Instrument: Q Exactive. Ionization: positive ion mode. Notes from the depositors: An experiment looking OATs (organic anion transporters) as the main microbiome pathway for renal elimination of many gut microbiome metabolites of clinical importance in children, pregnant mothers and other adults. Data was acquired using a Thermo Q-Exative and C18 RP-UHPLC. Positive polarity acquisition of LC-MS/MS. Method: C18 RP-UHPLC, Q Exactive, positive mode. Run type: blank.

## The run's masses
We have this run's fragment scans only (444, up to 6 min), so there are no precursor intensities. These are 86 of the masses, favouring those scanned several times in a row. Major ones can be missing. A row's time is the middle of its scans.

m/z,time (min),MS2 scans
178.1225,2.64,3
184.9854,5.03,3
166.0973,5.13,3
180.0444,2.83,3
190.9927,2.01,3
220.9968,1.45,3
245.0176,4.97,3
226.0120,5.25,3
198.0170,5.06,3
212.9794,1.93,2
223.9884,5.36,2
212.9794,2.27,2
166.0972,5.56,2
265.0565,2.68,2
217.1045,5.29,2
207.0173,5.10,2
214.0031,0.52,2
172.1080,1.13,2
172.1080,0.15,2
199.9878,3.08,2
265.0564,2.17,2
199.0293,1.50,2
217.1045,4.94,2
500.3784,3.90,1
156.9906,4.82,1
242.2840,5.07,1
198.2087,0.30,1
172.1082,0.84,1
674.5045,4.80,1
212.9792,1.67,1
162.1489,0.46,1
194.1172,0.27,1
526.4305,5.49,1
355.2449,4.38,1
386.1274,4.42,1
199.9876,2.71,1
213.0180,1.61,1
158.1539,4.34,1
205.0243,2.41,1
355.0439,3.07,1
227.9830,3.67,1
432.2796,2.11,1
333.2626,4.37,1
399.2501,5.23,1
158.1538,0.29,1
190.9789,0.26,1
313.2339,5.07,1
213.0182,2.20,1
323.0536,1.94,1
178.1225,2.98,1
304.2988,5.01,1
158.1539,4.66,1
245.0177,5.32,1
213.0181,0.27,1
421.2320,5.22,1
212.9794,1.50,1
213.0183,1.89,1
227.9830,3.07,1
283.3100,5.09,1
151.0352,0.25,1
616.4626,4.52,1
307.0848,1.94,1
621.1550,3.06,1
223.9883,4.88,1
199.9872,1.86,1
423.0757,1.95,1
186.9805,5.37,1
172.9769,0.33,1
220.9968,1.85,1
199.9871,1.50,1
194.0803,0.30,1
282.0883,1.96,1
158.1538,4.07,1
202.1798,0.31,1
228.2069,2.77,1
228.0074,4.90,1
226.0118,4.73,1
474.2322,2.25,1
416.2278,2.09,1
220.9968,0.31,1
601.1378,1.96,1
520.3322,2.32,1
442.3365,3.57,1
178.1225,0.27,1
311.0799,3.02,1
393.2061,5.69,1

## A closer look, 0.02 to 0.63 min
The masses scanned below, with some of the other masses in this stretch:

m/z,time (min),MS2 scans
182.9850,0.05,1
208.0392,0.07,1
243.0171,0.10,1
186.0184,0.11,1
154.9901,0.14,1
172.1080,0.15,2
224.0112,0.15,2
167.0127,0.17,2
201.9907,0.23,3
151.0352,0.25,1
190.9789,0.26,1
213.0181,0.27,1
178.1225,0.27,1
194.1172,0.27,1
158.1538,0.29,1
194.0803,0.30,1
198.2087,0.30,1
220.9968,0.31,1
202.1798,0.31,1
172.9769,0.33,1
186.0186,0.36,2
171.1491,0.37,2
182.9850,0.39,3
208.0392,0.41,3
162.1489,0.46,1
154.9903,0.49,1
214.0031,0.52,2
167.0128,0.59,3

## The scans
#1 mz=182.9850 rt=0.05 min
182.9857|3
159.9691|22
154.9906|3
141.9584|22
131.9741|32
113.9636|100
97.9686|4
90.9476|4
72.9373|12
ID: Reads as inorganic or metal-containing ion. (p = 0.80)

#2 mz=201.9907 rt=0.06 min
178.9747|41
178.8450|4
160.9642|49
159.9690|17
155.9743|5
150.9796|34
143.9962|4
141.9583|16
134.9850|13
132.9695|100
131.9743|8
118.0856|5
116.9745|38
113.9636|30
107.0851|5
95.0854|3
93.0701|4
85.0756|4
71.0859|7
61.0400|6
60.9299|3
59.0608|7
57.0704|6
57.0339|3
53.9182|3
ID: Reads as inorganic or metal-containing ion. (p = 0.80)

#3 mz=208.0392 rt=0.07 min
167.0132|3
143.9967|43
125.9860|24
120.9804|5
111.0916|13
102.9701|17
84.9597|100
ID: Probably not a sample metabolite as such: calcium adduct ion, CaC7H10N3O2+. (p = 0.60)

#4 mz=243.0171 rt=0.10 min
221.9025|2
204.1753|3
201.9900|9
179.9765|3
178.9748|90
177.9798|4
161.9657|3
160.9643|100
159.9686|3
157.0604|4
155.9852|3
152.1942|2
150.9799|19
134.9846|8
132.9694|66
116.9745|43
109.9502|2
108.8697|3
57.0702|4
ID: Reads as inorganic or metal-containing ion. (p = 0.80)

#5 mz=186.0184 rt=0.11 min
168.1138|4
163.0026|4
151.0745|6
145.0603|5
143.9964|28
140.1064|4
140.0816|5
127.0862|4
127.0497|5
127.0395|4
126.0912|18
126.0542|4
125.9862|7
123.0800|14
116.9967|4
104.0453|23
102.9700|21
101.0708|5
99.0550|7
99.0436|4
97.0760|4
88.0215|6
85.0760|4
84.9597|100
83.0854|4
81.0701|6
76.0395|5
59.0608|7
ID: Probably not a sample metabolite as such: calcium adduct ion, CaC4H8N3O3+. (p = 0.56)

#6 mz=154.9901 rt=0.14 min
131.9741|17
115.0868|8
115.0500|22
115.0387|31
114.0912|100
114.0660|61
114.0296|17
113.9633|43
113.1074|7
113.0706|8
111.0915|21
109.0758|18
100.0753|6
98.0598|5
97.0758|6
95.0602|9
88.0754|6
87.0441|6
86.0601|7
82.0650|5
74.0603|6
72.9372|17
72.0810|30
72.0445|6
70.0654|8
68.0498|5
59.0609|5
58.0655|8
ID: Probably not a sample metabolite as such: iron adduct ion, FeC4H7N2O+. This scan alone may not settle the call. (p = 0.90)

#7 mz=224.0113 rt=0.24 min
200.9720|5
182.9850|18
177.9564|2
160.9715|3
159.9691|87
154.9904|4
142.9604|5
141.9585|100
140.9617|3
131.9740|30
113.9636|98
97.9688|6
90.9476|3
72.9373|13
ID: Reads as inorganic or metal-containing ion. (p = 0.80)

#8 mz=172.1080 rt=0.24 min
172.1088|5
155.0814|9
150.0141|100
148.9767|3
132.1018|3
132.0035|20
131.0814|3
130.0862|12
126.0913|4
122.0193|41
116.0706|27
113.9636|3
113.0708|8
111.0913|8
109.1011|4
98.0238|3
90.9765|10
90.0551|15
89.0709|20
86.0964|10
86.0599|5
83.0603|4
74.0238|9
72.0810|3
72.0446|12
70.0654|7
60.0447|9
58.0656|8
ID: Best ion formula, uncertain: C7H14N3O2+. Much of the strong signal is not assigned to this ion.

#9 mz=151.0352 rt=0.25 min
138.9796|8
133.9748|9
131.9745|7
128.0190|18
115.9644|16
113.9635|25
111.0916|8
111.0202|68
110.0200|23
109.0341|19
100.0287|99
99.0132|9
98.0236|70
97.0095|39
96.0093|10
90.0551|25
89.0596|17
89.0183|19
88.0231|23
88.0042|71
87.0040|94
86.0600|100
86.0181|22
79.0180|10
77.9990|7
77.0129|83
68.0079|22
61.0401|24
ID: Probably not a sample metabolite as such: magnesium adduct ion, MgC5H7N2O2+. This scan alone may not settle the call. (p = 0.77)

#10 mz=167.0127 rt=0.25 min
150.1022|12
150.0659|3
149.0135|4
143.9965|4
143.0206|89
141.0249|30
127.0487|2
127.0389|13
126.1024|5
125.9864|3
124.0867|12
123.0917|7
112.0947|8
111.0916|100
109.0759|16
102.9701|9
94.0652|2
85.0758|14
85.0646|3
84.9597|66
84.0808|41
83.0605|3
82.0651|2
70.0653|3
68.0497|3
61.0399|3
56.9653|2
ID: Probably not a sample metabolite as such: calcium adduct ion, CaC5H7N2O2+. This scan alone may not settle the call. (p = 0.87)

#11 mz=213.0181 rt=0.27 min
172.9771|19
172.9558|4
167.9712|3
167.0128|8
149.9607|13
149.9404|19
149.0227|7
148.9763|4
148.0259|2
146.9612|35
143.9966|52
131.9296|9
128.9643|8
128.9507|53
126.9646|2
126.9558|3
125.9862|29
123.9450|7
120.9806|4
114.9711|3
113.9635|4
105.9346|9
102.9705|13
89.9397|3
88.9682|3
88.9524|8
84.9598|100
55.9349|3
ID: Reads as inorganic or metal-containing ion. (p = 0.80)

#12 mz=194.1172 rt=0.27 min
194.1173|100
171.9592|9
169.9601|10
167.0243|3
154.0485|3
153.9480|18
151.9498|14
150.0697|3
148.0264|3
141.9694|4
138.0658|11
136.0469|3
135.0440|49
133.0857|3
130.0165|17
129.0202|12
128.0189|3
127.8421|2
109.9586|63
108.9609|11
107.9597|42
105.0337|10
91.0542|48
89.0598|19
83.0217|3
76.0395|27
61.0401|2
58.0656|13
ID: The ion is C11H16NO2+. This scan alone may not settle the call.

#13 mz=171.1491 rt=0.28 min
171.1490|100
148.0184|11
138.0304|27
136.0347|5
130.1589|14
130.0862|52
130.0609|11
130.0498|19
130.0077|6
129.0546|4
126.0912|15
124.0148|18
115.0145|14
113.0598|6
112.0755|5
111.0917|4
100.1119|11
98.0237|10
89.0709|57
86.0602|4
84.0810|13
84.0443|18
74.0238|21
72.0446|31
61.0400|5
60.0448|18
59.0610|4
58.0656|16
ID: C9H19N2O+; most likely C9H18N2O as [M+H]+. No structure assigned.

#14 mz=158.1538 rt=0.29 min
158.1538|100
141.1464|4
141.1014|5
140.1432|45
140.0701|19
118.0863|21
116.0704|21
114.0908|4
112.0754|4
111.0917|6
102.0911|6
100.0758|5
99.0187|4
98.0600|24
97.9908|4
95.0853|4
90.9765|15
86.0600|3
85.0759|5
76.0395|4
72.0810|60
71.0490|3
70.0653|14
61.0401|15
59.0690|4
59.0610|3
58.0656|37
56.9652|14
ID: C9H20NO+; most likely C9H19NO as [M+H]+. No structure assigned. (p = 0.76).
Peak assignments:
  m/z 158.1538 C9H20NO+ precursor
  m/z 140.1432 C9H18N+ loss of H2O
  m/z 114.0908 C6H12NO+ loss of C3H8
  m/z 102.0911 C5H12NO+ loss of C4H8
  m/z 100.0758 C5H10NO+ loss of C4H10
  m/z 95.0853 C7H11+
  m/z 86.0600 C4H8NO+ loss of C5H12
  m/z 72.0810 C4H10N+ loss of C5H10O
  m/z 71.0490 C4H7O+ loss of C5H13N
  m/z 70.0653 C4H8N+ loss of C5H12O
  m/z 58.0656 C3H8N+

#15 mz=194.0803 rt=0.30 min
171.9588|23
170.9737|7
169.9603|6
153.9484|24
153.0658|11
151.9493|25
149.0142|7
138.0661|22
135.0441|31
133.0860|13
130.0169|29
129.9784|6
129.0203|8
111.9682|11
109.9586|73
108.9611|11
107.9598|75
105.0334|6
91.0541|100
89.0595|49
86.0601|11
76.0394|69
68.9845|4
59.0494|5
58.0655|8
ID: [M+H]+ of C10H11NO3; best candidate, uncertain: Phenylacetylglycine, O=C(O)CNC(=O)Cc1ccccc1.

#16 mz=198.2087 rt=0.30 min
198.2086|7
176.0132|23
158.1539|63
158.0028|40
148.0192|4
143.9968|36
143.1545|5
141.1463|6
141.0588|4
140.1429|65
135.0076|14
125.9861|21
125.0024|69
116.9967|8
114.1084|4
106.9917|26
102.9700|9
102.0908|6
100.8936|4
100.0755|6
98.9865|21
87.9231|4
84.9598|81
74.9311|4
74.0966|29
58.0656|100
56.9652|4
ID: No formula scored well. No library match.

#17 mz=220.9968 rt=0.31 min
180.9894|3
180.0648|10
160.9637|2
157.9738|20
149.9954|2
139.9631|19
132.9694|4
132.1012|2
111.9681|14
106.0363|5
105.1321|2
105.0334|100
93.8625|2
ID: Probably not a sample metabolite as such: iron adduct ion, FeC3H9N4O4+. This scan alone may not settle the call. (p = 0.82)

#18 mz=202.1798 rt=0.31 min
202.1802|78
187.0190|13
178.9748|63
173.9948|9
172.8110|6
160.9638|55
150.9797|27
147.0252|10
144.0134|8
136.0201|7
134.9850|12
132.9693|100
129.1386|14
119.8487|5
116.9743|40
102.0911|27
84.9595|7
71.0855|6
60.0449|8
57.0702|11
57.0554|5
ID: Best ion formula, uncertain: C11H24NO2+. Much of the strong signal is not assigned to this ion.

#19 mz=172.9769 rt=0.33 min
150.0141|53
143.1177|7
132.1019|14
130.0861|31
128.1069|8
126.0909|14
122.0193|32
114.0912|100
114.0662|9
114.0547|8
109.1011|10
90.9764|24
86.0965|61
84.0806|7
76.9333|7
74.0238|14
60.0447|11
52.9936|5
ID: No formula scored well. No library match.

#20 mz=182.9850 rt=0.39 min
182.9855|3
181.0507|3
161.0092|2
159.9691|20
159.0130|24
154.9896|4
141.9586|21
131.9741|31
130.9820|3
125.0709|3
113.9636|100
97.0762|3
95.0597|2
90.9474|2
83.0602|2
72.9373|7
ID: Reads as inorganic or metal-containing ion. (p = 0.80)

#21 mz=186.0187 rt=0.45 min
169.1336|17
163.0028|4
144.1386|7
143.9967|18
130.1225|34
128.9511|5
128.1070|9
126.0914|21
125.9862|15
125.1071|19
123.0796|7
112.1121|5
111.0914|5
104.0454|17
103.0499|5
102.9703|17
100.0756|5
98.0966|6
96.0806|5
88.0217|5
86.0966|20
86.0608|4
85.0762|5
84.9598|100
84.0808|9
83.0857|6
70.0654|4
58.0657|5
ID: Best ion formula, uncertain: C10H4NO3+. May be an in-source fragment. Much of the strong signal is not assigned to this ion.

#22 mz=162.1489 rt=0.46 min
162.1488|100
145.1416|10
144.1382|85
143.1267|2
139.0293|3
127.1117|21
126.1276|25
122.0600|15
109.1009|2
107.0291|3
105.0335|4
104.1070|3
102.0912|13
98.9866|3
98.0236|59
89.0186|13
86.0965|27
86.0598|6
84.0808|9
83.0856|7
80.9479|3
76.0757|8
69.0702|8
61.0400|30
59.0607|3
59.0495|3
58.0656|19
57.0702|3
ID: Best ion formula, uncertain: C8H20NO2+. (p = 0.78).
Peak assignments:
  m/z 162.1488 C8H20NO2+ precursor
  m/z 144.1382 C8H18NO+ loss of H2O
  m/z 127.1117 C8H15O+ loss of H2O + NH3
  m/z 126.1276 C8H16N+ loss of 2 H2O
  m/z 102.0912 C5H12NO+ loss of C3H8O
  m/z 86.0965 C5H12N+ loss of C3H8O2
  m/z 86.0598 C4H8NO+
  m/z 84.0808 C5H10N+
  m/z 83.0856 C6H11+
  m/z 76.0757 C3H10NO+ loss of C5H10O
  m/z 69.0702 C5H9+
  m/z 58.0656 C3H8N+

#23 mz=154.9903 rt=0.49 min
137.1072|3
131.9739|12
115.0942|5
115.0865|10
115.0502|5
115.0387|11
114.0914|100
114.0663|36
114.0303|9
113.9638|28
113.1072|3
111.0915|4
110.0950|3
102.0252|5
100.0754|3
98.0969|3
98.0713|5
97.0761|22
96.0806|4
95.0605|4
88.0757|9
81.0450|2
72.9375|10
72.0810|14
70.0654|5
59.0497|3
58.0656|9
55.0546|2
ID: Probably not a sample metabolite as such: iron adduct ion, FeC4H7N2O+. This scan alone may not settle the call. (p = 0.90)

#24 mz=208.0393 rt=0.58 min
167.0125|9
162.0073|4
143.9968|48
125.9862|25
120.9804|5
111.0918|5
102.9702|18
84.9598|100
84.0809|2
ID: Probably not a sample metabolite as such: calcium adduct ion, CaC7H10N3O2+. (p = 0.60)

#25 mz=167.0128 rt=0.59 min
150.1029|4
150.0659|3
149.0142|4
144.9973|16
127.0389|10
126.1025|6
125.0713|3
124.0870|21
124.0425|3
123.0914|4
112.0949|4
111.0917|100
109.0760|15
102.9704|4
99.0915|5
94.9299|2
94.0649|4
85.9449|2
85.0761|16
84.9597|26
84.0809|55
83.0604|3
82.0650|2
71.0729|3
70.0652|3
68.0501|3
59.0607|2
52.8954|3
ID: No formula scored well. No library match.

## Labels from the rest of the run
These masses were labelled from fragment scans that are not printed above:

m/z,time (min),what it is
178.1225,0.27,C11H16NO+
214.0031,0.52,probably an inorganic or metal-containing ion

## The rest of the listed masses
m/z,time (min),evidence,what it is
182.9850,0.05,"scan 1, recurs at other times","probably an inorganic or metal-containing ion (perhaps background, or a peak's tail)"
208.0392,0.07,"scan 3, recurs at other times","probably a calcium adduct ion (perhaps background, or a peak's tail)"
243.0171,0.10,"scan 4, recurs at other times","probably an inorganic or metal-containing ion (perhaps background, or a peak's tail)"
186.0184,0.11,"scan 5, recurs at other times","probably a calcium adduct ion (perhaps background, or a peak's tail)"
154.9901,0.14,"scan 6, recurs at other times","probably an iron adduct ion (perhaps background, or a peak's tail)"
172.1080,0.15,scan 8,tentatively C7H14N3O2+ (the spectrum may be mixed)
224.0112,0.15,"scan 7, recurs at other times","probably an inorganic or metal-containing ion (perhaps background, or a peak's tail)"
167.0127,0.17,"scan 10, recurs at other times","probably a calcium adduct ion (perhaps background, or a peak's tail)"
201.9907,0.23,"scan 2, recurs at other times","probably an inorganic or metal-containing ion (perhaps background, or a peak's tail)"
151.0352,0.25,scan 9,probably a magnesium adduct ion
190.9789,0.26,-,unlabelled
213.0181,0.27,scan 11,probably an inorganic or metal-containing ion
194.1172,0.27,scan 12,probably C11H16NO2+
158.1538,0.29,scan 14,probably C9H19NO [M+H]+
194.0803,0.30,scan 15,"tentatively Phenylacetylglycine, C10H11NO3 [M+H]+"
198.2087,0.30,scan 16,unlabelled
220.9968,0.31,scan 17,probably an iron adduct ion
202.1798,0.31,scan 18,tentatively C11H24NO2+ (the spectrum may be mixed)
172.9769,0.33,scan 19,unlabelled
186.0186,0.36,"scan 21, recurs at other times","tentatively C10H4NO3+ (the spectrum may be mixed) (perhaps background, or a peak's tail)"
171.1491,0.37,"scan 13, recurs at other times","probably C9H18N2O [M+H]+ (perhaps background, or a peak's tail)"
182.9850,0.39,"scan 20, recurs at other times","probably an inorganic or metal-containing ion (perhaps background, or a peak's tail)"
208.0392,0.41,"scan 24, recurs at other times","probably a calcium adduct ion (perhaps background, or a peak's tail)"
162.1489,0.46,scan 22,tentatively C8H20NO2+
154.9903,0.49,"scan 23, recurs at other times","probably an iron adduct ion (perhaps background, or a peak's tail)"
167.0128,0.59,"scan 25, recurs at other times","unlabelled (perhaps background, or a peak's tail)"